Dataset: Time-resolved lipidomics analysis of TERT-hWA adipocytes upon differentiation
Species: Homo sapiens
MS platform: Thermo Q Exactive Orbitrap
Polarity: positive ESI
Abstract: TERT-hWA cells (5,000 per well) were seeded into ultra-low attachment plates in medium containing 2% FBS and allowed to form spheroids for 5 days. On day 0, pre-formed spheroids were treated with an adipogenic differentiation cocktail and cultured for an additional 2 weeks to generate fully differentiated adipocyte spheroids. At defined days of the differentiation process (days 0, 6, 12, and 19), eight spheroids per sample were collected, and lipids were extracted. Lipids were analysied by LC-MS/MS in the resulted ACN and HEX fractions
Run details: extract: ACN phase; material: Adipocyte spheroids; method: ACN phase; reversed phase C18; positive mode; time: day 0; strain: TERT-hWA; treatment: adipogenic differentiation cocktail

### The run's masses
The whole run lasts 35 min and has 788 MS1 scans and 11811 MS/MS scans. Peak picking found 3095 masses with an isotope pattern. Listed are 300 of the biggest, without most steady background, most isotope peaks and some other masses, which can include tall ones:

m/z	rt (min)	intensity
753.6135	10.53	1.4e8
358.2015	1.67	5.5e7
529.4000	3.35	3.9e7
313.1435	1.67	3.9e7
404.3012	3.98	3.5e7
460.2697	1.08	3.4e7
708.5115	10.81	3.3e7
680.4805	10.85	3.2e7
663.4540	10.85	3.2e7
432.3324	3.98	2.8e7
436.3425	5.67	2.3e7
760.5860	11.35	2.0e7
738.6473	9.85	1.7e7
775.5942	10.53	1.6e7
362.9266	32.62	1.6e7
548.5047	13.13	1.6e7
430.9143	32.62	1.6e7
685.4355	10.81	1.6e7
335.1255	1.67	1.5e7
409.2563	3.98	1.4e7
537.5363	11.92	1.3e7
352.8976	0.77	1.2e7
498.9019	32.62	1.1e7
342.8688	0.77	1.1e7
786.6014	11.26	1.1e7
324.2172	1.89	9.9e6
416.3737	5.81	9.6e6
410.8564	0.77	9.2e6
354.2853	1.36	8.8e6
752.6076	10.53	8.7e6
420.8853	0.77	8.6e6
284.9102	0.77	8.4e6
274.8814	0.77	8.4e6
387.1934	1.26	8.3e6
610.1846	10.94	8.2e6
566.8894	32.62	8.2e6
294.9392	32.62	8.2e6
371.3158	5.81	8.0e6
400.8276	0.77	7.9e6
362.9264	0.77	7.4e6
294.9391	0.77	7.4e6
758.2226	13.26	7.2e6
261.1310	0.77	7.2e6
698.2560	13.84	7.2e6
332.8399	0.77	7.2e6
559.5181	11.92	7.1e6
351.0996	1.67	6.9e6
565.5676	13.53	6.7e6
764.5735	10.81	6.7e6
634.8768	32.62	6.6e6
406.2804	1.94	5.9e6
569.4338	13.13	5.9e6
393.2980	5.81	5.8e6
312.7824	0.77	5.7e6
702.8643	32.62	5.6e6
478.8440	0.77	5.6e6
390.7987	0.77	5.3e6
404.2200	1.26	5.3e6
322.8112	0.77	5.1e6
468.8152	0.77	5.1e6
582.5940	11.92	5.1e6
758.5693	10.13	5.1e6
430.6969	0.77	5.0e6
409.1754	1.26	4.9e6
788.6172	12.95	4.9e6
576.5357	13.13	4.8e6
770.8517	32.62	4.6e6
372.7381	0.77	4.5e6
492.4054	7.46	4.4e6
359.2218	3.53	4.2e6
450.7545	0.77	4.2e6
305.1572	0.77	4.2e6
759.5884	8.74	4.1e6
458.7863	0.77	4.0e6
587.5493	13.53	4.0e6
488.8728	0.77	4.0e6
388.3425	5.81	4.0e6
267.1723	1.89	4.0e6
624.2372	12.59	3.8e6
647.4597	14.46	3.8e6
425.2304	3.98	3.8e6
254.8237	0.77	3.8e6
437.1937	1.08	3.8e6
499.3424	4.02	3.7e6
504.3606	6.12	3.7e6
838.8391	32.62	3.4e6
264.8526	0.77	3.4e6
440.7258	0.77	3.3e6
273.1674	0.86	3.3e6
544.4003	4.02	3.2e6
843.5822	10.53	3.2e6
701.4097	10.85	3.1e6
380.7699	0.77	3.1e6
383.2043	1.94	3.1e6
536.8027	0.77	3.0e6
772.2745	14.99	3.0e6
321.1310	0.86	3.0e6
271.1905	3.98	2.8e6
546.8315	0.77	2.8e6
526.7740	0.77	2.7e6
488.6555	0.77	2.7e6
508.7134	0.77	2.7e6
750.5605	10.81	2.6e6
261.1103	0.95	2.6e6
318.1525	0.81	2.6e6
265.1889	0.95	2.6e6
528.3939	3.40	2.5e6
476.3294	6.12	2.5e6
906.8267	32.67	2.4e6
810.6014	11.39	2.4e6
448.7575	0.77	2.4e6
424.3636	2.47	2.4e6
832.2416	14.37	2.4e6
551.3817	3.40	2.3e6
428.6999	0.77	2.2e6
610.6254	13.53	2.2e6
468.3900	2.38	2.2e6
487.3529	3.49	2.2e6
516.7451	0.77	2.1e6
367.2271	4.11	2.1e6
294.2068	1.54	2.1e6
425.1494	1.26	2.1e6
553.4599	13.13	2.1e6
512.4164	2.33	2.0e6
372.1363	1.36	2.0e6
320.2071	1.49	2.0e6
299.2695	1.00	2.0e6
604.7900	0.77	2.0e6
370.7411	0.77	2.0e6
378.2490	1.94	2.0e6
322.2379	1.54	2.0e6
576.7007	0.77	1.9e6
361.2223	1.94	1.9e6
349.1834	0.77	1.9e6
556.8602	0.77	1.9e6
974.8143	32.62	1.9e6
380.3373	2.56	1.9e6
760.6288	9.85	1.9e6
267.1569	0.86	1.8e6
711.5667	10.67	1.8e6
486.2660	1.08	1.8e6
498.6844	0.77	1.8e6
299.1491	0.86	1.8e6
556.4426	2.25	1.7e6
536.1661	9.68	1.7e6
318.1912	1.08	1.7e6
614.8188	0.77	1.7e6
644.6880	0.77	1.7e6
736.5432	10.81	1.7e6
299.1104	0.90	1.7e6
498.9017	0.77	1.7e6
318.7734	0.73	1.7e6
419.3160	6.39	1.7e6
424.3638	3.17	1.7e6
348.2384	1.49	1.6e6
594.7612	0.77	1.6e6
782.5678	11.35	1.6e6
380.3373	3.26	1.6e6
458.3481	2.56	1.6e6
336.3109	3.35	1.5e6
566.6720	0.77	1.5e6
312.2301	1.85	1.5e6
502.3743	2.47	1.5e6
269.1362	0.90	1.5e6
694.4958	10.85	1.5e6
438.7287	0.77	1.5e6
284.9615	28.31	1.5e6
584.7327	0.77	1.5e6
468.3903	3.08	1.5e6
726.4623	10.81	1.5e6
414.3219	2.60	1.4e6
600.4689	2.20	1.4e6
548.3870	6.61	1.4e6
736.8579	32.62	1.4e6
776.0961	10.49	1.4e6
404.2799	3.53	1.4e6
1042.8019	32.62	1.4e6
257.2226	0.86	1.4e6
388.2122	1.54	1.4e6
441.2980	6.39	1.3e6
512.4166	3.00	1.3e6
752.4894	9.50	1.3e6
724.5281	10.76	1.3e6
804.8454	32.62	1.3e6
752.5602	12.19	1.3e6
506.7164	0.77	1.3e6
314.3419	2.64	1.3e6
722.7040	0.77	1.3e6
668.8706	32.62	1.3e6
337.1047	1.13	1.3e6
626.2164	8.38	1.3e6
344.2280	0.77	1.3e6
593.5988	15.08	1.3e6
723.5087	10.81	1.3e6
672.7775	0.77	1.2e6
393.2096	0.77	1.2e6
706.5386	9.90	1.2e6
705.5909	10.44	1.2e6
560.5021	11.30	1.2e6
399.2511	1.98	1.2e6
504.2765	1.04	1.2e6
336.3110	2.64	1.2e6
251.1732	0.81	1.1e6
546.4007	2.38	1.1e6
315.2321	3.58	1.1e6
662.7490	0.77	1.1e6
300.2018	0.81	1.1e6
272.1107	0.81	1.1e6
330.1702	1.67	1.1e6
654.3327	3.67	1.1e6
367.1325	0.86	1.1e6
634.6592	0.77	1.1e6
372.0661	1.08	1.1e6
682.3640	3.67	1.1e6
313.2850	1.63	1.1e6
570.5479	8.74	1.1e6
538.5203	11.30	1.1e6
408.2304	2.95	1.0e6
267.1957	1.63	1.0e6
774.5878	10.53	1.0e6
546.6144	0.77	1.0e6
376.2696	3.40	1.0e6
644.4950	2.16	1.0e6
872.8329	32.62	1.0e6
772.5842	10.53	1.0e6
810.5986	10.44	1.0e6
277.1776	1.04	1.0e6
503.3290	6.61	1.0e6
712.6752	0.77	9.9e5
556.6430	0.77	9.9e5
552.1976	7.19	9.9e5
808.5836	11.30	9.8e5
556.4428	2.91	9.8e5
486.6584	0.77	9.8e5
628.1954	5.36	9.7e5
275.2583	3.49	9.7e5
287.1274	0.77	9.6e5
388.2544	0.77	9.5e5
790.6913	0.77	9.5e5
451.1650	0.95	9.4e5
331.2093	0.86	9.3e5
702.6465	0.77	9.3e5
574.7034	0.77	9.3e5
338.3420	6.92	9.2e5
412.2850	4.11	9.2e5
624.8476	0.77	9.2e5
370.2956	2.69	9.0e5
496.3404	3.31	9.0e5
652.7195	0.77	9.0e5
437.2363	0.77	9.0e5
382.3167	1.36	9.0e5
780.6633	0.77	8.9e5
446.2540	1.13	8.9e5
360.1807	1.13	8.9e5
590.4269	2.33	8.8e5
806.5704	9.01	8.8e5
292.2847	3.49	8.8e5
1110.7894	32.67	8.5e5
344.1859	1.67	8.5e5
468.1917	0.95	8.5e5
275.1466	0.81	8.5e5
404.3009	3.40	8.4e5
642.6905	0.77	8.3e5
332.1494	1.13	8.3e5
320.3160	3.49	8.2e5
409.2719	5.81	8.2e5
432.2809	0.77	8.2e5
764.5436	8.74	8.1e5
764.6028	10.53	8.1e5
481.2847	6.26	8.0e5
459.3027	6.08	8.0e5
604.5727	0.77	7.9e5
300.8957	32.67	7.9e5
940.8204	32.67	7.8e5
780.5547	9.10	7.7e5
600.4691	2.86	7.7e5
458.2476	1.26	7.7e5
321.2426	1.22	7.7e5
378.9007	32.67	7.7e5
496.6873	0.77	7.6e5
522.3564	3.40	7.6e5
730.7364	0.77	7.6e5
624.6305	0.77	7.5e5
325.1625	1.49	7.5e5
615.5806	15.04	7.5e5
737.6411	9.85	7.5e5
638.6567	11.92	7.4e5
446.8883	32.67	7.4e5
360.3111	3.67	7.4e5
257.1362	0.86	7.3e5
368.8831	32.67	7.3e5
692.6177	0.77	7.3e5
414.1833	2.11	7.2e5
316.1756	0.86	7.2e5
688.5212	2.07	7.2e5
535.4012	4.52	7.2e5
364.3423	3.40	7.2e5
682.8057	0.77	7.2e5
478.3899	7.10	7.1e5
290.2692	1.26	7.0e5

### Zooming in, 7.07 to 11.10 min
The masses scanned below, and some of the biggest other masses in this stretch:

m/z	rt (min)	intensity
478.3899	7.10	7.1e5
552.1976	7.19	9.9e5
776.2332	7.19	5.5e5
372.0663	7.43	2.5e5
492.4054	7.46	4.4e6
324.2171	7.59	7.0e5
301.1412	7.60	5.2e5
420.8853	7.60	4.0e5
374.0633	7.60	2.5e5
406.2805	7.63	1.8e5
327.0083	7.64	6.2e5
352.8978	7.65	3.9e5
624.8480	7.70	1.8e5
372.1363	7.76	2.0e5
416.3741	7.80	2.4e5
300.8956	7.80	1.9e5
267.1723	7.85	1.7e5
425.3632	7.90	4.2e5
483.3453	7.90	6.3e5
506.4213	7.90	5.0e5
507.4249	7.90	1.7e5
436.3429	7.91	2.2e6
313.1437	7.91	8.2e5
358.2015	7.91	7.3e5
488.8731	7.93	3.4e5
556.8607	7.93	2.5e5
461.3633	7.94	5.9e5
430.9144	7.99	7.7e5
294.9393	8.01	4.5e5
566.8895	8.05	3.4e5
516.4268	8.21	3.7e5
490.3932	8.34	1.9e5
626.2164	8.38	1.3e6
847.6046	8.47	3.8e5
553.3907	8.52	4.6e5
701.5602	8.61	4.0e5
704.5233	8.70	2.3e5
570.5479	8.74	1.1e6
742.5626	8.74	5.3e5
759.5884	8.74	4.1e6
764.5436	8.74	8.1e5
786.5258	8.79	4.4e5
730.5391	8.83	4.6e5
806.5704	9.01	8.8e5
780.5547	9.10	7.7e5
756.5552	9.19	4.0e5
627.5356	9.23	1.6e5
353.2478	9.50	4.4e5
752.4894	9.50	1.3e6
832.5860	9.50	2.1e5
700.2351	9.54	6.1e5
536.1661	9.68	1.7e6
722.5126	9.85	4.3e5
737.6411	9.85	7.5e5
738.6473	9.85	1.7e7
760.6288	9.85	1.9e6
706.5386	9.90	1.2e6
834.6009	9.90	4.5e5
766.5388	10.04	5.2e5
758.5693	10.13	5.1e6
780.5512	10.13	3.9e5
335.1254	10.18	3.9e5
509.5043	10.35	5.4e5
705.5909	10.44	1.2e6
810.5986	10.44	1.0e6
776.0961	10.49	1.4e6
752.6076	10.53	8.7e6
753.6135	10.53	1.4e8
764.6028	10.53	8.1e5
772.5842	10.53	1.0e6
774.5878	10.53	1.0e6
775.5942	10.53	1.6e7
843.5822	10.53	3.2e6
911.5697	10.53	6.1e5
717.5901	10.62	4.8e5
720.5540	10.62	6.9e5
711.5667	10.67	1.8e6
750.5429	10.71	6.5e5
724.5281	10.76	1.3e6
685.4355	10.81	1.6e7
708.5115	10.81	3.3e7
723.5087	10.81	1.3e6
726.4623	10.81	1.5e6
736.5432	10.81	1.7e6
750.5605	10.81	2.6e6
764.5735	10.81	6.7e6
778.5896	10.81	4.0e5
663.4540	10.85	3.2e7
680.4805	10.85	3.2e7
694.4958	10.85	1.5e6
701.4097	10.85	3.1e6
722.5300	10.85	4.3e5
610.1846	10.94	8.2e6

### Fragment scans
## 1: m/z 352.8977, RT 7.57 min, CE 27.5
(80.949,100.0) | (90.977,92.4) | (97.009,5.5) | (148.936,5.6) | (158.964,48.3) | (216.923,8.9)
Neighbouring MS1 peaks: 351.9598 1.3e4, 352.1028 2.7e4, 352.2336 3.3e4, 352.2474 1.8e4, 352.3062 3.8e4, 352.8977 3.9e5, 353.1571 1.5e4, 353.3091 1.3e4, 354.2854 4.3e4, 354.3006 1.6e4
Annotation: Likely inorganic or metal-containing ion. Estimated probability 0.80.

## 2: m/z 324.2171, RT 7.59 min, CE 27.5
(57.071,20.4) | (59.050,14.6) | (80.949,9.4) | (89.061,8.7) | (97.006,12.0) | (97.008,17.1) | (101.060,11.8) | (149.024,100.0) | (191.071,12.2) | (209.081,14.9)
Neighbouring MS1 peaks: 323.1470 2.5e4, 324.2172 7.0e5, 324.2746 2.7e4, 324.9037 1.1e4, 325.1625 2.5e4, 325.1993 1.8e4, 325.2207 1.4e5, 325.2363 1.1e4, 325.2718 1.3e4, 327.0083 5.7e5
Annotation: Likely formula C18H26O4 ([M+NH4]+, ion C18H30NO4+). Estimated probability 0.73. Likely class: Benzene and substituted derivatives.
Assigned peaks:
  57.071 C4H9+
  59.050 C3H7O+
  101.060 C5H9O2+
  149.024 C8H5O3+
  209.081 C11H13O4+
Structure candidates for C18H26O4 [M+NH4]+, most likely first:
  16% 2-O-heptyl 1-O-propyl benzene-1,2-dicarboxylate, CCCCCCCOC(=O)c1ccccc1C(=O)OCCC
  6% CCCOC(=O)c1ccccc1C(=O)OC(C(C)C)C(C)C
  5% 4-O-heptyl 1-O-propyl benzene-1,4-dicarboxylate, CCCCCCCOC(=O)c1ccc(C(=O)OCCC)cc1
  3% 3-O-heptyl 1-O-propyl benzene-1,3-dicarboxylate, CCCCCCCOC(=O)c1cccc(C(=O)OCCC)c1
  70% none of these

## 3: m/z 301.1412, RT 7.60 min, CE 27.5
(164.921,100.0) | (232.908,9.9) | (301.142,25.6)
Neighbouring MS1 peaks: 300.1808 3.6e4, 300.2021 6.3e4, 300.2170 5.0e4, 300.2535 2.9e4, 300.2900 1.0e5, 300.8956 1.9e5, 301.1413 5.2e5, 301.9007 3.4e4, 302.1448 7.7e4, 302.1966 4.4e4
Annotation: Composition C16H22NaO4+; not identified further. Another ion of the same compound would help confirm this. Much of the strong signal is not assigned to this ion.

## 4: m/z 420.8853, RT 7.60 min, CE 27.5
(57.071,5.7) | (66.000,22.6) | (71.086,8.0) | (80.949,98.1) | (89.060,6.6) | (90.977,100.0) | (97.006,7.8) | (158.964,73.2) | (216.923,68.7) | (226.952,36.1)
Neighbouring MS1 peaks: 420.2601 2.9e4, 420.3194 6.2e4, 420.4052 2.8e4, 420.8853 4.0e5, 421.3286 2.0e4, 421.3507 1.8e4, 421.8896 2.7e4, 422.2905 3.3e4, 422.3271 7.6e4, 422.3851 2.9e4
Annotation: Likely inorganic or metal-containing ion. Estimated probability 0.80.

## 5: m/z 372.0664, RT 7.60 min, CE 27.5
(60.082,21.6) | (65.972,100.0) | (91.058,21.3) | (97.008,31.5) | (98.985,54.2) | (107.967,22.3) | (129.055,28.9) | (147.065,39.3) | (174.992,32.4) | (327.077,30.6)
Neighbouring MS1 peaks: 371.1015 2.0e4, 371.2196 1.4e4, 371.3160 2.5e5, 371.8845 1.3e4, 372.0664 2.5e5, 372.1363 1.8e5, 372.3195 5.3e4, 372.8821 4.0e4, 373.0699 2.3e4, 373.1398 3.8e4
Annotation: Low-mass fragments fit 147.065 C6H11O4+, 129.055 C6H9O3+. The spectrum may be mixed.

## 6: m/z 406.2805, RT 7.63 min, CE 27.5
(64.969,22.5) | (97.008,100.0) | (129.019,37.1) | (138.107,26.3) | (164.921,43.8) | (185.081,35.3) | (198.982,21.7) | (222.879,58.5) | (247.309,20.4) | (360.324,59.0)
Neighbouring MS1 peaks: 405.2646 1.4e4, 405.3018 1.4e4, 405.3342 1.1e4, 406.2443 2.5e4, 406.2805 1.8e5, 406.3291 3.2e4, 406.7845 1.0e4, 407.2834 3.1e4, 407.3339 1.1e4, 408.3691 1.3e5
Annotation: Ion formula probably C20H40NO7+. The call may need more than this one scan. Much of the strong signal is not assigned to this ion.

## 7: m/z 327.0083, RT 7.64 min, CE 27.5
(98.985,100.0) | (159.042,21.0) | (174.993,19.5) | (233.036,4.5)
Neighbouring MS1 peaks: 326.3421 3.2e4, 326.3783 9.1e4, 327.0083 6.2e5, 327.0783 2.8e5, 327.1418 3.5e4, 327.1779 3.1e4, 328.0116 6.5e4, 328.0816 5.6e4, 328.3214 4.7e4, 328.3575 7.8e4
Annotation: Ion formula probably C9H19Cl3O4P+.

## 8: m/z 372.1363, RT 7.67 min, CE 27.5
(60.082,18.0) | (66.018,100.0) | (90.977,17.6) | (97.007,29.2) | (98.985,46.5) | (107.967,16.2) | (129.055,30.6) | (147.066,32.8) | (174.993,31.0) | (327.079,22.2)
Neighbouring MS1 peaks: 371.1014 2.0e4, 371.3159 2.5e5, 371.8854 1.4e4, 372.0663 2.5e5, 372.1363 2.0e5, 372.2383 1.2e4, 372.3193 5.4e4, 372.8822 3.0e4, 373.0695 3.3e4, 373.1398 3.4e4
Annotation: Low-mass fragments fit 147.066 C6H11O4+, 129.055 C6H9O3+. The spectrum may be mixed.

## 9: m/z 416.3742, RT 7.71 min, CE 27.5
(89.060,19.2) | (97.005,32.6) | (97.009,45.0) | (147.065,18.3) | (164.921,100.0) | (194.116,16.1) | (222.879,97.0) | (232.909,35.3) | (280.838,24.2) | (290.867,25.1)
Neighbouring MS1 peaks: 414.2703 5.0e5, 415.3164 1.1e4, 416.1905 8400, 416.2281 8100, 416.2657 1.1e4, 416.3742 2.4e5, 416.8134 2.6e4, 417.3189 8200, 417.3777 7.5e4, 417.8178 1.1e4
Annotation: Ion formula probably C24H50NO4+. This scan alone may not settle the call. Much of the strong signal is not assigned to this ion.

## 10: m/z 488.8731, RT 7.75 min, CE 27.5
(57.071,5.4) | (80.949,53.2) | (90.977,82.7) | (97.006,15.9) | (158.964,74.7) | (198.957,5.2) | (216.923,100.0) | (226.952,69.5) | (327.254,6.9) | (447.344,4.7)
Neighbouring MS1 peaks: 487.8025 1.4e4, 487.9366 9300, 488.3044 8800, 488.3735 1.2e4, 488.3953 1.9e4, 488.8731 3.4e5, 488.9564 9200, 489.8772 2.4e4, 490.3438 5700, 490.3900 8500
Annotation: Likely inorganic or metal-containing ion. Estimated probability 0.80.

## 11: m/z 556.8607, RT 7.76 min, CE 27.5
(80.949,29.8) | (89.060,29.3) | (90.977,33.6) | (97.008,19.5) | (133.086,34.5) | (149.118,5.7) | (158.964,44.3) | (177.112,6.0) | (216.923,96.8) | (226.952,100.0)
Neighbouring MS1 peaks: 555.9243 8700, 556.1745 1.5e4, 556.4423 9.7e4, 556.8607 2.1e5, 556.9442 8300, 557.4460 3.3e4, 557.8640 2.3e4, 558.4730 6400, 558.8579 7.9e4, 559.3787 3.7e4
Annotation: Likely inorganic or metal-containing ion. Estimated probability 0.80.

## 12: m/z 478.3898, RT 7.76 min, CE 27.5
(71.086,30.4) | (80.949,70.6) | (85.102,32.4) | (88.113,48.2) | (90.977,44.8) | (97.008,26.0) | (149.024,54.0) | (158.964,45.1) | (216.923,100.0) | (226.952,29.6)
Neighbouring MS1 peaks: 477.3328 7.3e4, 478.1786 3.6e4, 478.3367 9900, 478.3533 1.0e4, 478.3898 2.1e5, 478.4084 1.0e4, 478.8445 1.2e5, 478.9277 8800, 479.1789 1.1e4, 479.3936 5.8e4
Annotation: Ion formula probably C29H52NO4+. This scan alone may not settle the call. Much of the strong signal is not assigned to this ion.

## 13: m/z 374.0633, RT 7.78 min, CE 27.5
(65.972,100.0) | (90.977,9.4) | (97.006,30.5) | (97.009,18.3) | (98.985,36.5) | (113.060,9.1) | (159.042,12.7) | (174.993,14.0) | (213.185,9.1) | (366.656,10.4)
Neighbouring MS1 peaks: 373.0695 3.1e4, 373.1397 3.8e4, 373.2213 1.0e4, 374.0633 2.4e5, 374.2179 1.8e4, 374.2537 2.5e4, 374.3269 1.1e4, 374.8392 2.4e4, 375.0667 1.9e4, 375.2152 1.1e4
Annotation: Likely inorganic or metal-containing ion. This scan alone may not settle the call. Estimated probability 0.78.

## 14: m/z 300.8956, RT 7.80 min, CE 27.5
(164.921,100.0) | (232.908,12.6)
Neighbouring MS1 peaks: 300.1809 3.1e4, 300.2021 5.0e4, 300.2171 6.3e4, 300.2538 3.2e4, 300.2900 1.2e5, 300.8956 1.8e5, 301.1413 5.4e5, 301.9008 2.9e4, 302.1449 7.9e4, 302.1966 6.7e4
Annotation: Likely inorganic or metal-containing ion. Estimated probability 0.80. The spectrum may be mixed.

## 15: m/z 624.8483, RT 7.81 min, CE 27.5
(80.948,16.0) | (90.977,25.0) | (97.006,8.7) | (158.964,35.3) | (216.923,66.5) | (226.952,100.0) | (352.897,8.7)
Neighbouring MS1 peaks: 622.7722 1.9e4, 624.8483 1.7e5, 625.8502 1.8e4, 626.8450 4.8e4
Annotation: Likely inorganic or metal-containing ion. Estimated probability 0.80.

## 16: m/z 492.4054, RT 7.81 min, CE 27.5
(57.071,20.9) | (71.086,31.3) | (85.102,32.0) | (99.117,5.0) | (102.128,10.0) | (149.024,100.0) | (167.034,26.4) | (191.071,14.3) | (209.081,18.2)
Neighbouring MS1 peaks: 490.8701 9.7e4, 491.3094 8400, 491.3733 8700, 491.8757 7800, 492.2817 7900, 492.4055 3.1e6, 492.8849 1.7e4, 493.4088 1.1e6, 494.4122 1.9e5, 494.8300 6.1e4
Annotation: Likely formula C30H50O4 ([M+NH4]+, ion C30H54NO4+). Estimated probability 0.72. Likely class: Benzene and substituted derivatives.
Assigned peaks:
  57.071 C4H9+
  71.086 C5H11+
  85.102 C6H13+
  99.117 C7H15+
  149.024 C8H5O3+
  167.034 C8H7O4+
  191.071 C11H11O3+
  209.081 C11H13O4+

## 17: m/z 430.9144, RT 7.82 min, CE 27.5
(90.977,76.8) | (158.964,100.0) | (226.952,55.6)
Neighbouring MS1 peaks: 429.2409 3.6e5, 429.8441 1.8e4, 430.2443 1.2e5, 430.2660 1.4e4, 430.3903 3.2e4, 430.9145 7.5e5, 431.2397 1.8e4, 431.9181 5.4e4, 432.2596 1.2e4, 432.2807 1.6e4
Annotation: Likely salt cluster ion. Estimated probability 0.84.

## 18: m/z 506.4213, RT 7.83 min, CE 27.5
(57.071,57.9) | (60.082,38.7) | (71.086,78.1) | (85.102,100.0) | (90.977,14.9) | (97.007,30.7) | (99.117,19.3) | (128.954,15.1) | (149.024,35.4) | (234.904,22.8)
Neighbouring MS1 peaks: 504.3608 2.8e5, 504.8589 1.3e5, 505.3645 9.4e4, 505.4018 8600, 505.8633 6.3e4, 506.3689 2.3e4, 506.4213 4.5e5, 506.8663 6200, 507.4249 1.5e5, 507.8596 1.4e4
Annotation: Ion formula probably C31H56NO4+. The call may need more than this one scan. Estimated probability 0.73.
Assigned peaks:
  57.071 C4H9+
  71.086 C5H11+
  85.102 C6H13+
  99.117 C7H15+
  149.024 C8H5O3+

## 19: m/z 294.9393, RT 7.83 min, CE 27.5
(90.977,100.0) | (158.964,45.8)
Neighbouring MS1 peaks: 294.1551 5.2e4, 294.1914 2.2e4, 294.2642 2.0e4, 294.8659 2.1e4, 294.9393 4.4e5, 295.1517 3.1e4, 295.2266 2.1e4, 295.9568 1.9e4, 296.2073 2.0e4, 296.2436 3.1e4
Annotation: Likely salt cluster ion. Estimated probability 0.80.

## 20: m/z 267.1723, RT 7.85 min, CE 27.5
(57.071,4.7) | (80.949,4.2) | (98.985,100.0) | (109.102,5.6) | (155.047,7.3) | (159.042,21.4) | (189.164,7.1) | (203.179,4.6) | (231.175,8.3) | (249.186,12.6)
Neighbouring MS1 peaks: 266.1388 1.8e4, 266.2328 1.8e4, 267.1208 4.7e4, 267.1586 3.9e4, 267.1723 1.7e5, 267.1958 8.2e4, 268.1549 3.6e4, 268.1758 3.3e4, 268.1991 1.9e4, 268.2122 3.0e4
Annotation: Likely Tributyl phosphate, CCCCOP(=O)(OCCCC)OCCCC or a close isomer (C12H27O4P, [M+H]+). Estimated probability 0.71. Likely class: Organic phosphoric acids and derivatives. The spectrum may be mixed.
Assigned peaks:
  57.071 C4H9+
  98.985 H4O4P+
  109.102 C8H13+
  155.047 C4H12O4P+
Structure candidates for C12H27O4P [M+H]+, most likely first:
  38% Tributyl phosphate, CCCCOP(=O)(OCCCC)OCCCC
  4% Triisobutyl phosphate, CC(C)COP(=O)(OCC(C)C)OCC(C)C
  58% none of these

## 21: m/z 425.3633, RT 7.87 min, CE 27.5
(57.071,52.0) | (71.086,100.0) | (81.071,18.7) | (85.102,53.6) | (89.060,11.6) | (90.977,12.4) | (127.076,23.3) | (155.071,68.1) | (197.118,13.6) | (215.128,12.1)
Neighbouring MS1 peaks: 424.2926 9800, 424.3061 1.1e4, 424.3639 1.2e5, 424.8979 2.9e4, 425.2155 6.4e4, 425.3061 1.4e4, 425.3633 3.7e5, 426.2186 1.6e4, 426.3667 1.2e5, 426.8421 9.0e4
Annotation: Likely DINCH, CC(C)CCCCCCOC(=O)C1CCCCC1C(=O)OCCCCCCC(C)C (C26H48O4, [M+H]+). Estimated probability 0.81. Likely class: Fatty Acyls.
Assigned peaks:
  57.071 C4H9+ from *CC(C)C
  71.086 C5H11+ from *CCC(C)C
  81.071 C6H9+
  85.102 C6H13+ from *CCCC(C)C
  127.076 C7H11O2+
  155.071 C8H11O3+
  197.118 C11H17O3+
  215.128 C11H19O4+
Structure candidates for C26H48O4 [M+H]+, most likely first:
  81% DINCH, CC(C)CCCCCCOC(=O)C1CCCCC1C(=O)OCCCCCCC(C)C
  19% none of these

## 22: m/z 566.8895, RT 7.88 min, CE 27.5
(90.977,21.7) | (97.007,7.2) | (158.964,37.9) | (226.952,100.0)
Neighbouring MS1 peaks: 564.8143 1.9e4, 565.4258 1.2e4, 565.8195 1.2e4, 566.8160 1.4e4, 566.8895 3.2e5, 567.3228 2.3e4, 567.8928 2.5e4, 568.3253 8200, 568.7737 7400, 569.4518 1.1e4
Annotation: Likely salt cluster ion. Estimated probability 0.80.

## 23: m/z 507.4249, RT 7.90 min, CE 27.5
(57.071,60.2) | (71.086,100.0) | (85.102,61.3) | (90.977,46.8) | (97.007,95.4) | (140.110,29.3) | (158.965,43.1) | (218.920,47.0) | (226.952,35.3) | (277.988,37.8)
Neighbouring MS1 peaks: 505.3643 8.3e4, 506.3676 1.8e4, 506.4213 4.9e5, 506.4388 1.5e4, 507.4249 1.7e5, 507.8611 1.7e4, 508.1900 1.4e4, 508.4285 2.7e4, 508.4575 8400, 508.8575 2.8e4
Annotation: Composition C31H56NO4+; not identified further. The selected precursor is its M+1 isotope peak.

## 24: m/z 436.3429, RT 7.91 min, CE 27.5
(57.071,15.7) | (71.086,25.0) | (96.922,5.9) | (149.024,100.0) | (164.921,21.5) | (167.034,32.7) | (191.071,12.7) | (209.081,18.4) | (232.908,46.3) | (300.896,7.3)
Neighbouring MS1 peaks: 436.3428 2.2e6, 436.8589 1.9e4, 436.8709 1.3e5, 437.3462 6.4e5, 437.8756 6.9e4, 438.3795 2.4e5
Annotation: [M+NH4]+ of C26H42O4; a weak lead is Diisononyl phthalate, CC(C)CCCCCCOC(=O)c1ccccc1C(=O)OCCCCCCC(C)C or something close to it. Estimated probability 0.68. Likely class: Benzene and substituted derivatives.
Assigned peaks:
  57.071 C4H9+
  71.086 C5H11+
  149.024 C8H5O3+
  167.034 C8H7O4+
  191.071 C11H11O3+
  209.081 C11H13O4+
Structure candidates for C26H42O4 [M+NH4]+, most likely first:
  27% Diisononyl phthalate, CC(C)CCCCCCOC(=O)c1ccccc1C(=O)OCCCCCCC(C)C
  3% 3-O-pentadecyl 1-O-propyl benzene-1,3-dicarboxylate, CCCCCCCCCCCCCCCOC(=O)c1cccc(C(=O)OCCC)c1
  3% Dinonyl phthalate, CCCCCCCCCOC(=O)c1ccccc1C(=O)OCCCCCCCCC
  3% Octyl decyl phthalate, CCCCCCCCCCOC(=O)c1ccccc1C(=O)OCCCCCCCC
  64% none of these

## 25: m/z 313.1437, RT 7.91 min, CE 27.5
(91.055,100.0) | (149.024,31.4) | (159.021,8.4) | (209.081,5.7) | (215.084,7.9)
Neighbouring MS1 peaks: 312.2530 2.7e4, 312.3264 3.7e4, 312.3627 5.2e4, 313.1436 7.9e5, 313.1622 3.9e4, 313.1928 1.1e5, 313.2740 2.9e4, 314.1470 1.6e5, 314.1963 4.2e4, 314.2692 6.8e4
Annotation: Likely Benzyl butyl phthalate, CCCCOC(=O)c1ccccc1C(=O)OCc1ccccc1 or a close isomer (C19H20O4, [M+H]+). Estimated probability 0.83. Likely class: Benzene and substituted derivatives.
Assigned peaks:
  91.055 C7H7+
  149.024 C8H5O3+
  209.081 C11H13O4+

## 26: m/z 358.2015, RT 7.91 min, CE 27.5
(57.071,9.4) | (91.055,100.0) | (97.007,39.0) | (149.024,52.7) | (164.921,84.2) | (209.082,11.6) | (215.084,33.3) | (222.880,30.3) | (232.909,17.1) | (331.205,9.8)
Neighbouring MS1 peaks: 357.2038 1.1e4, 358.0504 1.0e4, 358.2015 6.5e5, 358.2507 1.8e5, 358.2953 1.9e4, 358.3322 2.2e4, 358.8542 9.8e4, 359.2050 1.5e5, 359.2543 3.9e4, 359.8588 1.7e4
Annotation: Ion formula probably C21H28NO4+. The call may need more than this one scan. Much of the strong signal is not assigned to this ion.

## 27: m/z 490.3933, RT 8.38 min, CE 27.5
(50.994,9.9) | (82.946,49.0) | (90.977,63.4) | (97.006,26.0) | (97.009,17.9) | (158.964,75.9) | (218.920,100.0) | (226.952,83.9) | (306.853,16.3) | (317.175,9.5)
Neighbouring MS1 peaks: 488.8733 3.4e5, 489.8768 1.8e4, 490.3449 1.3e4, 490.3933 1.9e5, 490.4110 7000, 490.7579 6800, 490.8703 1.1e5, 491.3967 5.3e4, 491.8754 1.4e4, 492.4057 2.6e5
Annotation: Not annotated.

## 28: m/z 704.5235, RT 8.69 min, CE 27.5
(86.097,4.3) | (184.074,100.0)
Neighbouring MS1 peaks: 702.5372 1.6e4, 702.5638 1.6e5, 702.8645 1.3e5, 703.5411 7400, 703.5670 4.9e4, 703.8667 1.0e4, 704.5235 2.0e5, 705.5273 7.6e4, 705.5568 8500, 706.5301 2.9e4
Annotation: [M+H]+ of PC 30:1, C38H74NO8P (rule-based lipid annotation).
Assigned peaks:
  86.097 C5H12N+
  184.074 C5H15NO4P+

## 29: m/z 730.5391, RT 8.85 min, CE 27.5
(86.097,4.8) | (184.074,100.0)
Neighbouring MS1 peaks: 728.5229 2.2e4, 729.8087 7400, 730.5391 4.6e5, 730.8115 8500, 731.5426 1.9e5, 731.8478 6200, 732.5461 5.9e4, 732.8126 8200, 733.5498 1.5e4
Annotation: [M+H]+ of PC 32:2, C40H76NO8P (rule-based lipid annotation).
Assigned peaks:
  86.097 C5H12N+
  184.074 C5H15NO4P+

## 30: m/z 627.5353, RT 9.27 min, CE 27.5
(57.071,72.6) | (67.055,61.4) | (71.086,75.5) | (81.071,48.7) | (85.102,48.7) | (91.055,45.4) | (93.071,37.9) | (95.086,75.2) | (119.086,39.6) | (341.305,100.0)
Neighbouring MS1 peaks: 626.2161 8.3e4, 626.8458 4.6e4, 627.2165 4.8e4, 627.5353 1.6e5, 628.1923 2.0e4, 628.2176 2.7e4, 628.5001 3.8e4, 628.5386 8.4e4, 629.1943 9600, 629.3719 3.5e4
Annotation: Ion formula probably C41H71O4+. Estimated probability 0.51.
Assigned peaks:
  57.071 C4H9+
  67.055 C5H7+
  71.086 C5H11+
  81.071 C6H9+
  85.102 C6H13+
  91.055 C7H7+
  93.071 C7H9+
  95.086 C7H11+
  119.086 C9H11+
  341.305 C21H41O3+

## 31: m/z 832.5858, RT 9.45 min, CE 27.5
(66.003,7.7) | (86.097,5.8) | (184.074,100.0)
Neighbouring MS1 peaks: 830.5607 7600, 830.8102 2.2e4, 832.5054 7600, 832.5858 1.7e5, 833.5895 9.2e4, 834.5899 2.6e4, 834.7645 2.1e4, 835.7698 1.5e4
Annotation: Lipid: PC 40:7 (C48H82NO8P, [M+H]+). Only the total of carbons and double bonds is known.
Assigned peaks:
  86.097 C5H12N+
  184.074 C5H15NO4P+

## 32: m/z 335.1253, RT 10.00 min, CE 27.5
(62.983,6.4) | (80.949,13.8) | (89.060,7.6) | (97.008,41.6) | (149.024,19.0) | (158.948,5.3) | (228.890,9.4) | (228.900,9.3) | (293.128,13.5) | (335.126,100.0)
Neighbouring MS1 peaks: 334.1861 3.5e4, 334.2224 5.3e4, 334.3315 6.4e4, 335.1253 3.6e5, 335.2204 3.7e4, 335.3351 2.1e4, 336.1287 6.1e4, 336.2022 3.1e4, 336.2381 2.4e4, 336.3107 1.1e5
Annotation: Composition C19H20NaO4+; not identified further. Another ion of the same compound would help confirm this.

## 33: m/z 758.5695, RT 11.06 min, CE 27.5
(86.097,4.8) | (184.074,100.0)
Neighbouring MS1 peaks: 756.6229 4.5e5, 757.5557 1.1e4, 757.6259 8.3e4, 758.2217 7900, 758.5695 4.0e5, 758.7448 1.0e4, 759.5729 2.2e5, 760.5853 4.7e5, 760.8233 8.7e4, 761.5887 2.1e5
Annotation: Lipid PC 34:2 (C42H80NO8P, [M+H]+); chains and positions are not fixed. Estimated probability 0.99.
Assigned peaks:
  86.097 C5H12N+
  184.074 C5H15NO4P+

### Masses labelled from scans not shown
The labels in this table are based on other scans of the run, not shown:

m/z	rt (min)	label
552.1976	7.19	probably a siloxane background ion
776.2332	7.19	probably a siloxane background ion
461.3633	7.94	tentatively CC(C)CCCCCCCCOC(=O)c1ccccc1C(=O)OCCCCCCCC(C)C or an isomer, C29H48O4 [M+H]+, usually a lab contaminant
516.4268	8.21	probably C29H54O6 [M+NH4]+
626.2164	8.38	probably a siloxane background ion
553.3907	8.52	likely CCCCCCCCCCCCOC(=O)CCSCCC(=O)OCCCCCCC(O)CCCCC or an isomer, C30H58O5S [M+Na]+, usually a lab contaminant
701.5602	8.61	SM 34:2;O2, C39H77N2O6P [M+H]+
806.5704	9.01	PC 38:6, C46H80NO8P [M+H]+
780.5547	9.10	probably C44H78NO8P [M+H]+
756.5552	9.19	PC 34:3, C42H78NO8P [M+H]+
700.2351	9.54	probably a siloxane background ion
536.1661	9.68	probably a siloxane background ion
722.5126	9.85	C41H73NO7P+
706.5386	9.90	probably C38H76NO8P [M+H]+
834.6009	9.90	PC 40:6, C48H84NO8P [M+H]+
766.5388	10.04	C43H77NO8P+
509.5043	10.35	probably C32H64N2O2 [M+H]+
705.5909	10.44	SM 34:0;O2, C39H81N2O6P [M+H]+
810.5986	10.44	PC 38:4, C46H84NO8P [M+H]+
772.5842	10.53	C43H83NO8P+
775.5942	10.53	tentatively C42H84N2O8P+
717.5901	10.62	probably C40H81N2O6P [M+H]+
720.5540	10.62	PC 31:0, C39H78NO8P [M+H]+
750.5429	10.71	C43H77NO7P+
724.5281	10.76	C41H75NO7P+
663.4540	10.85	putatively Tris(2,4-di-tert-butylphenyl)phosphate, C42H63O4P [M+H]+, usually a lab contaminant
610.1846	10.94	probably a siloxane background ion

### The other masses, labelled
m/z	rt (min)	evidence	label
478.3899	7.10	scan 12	tentatively C29H52NO4+ (the spectrum may be mixed)
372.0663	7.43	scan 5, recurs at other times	unassigned (perhaps background, or a peak's tail)
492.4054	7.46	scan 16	probably C30H50O4 [M+NH4]+
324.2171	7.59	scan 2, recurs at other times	probably C18H26O4 [M+NH4]+ (perhaps background, or a peak's tail)
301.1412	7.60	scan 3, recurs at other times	probably C16H22NaO4+ (the spectrum may be mixed) (perhaps background, or a peak's tail)
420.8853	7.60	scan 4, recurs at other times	probably an inorganic or metal-containing ion (perhaps background, or a peak's tail)
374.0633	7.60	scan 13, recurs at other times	probably an inorganic or metal-containing ion (perhaps background, or a peak's tail)
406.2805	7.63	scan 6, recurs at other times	tentatively C20H40NO7+ (the spectrum may be mixed) (perhaps background, or a peak's tail)
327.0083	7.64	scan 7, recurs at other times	tentatively C9H19Cl3O4P+ (perhaps background, or a peak's tail)
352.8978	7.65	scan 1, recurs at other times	probably an inorganic or metal-containing ion (perhaps background, or a peak's tail)
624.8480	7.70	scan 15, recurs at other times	probably an inorganic or metal-containing ion (perhaps background, or a peak's tail)
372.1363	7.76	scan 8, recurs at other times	unassigned (perhaps background, or a peak's tail)
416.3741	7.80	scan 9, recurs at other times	tentatively C24H50NO4+ (the spectrum may be mixed) (perhaps background, or a peak's tail)
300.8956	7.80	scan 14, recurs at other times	probably an inorganic or metal-containing ion (perhaps background, or a peak's tail)
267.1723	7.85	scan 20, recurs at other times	likely Tributyl phosphate or an isomer, C12H27O4P [M+H]+ (the spectrum may be mixed), usually a lab contaminant (perhaps background, or a peak's tail)
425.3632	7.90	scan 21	likely DINCH, C26H48O4 [M+H]+, usually a lab contaminant
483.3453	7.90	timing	probably [M+Na]+ of the molecule that gives 461.3633 (C29H48O4), usually a lab contaminant
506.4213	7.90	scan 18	tentatively C31H56NO4+
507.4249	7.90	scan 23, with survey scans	probably an isotope peak of 506.4213
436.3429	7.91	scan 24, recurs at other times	tentatively Diisononyl phthalate or an isomer, C26H42O4 [M+NH4]+, usually a lab contaminant (perhaps background, or a peak's tail)
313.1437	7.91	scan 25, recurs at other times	likely Benzyl butyl phthalate or an isomer, C19H20O4 [M+H]+, usually a lab contaminant (perhaps background, or a peak's tail)
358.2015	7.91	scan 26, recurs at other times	tentatively C21H28NO4+ (the spectrum may be mixed) (perhaps background, or a peak's tail)
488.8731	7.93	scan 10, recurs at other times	probably an inorganic or metal-containing ion (perhaps background, or a peak's tail)
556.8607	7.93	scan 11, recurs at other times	probably an inorganic or metal-containing ion (perhaps background, or a peak's tail)
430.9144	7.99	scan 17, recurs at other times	probably a salt cluster ion (perhaps background, or a peak's tail)
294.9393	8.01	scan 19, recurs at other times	probably a salt cluster ion (perhaps background, or a peak's tail)
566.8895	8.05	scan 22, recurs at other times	probably a salt cluster ion (perhaps background, or a peak's tail)
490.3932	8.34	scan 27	unassigned
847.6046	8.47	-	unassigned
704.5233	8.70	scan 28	PC 30:1, C38H74NO8P [M+H]+
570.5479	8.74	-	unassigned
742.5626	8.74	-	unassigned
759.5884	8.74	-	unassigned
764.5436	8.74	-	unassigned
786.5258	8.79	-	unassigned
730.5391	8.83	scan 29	PC 32:2, C40H76NO8P [M+H]+
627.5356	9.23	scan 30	tentatively C41H71O4+
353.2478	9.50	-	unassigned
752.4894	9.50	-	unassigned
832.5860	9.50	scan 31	PC 40:7, C48H82NO8P [M+H]+
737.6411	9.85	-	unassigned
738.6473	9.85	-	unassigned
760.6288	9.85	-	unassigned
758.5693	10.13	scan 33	PC 34:2, C42H80NO8P [M+H]+
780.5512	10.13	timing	probably [M+Na]+ of the molecule that gives 758.5693 (PC 34:2)
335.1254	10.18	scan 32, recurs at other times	probably C19H20NaO4+ (perhaps background, or a peak's tail)
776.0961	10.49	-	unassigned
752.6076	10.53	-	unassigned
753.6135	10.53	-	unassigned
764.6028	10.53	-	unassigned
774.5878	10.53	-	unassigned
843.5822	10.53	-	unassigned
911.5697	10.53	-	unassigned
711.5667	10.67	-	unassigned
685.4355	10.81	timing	probably [M+Na]+ of the molecule that gives 663.4540 (putatively Tris(2,4-di-tert-butylphenyl)phosphate), usually a lab contaminant
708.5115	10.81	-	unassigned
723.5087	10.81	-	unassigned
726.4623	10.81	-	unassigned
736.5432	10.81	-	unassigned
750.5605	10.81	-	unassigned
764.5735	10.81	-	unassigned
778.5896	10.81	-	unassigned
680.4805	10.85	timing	probably [M+NH4]+ of the molecule that gives 663.4540 (putatively Tris(2,4-di-tert-butylphenyl)phosphate), usually a lab contaminant
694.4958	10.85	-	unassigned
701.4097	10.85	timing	probably [M+K]+ of the molecule that gives 663.4540 (putatively Tris(2,4-di-tert-butylphenyl)phosphate), usually a lab contaminant
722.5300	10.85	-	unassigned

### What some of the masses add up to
- At 7.94 min, 2 masses probably come from one molecule, tentatively CC(C)CCCCCCCCOC(=O)c1ccccc1C(=O)OCCCCCCCC(C)C or an isomer (C29H48O4), usually a lab contaminant: 461.3633 [M+H]+ and 483.3453 [M+Na]+.
- At 10.13 min, 2 masses probably come from one molecule, PC 34:2 (C42H80NO8P): 758.5693 [M+H]+ and 780.5512 [M+Na]+.
- At 10.85 min, 4 masses probably come from one molecule, putatively Tris(2,4-di-tert-butylphenyl)phosphate (C42H63O4P), usually a lab contaminant: 663.4540 [M+H]+, 685.4355 [M+Na]+, 680.4805 [M+NH4]+ and 701.4097 [M+K]+.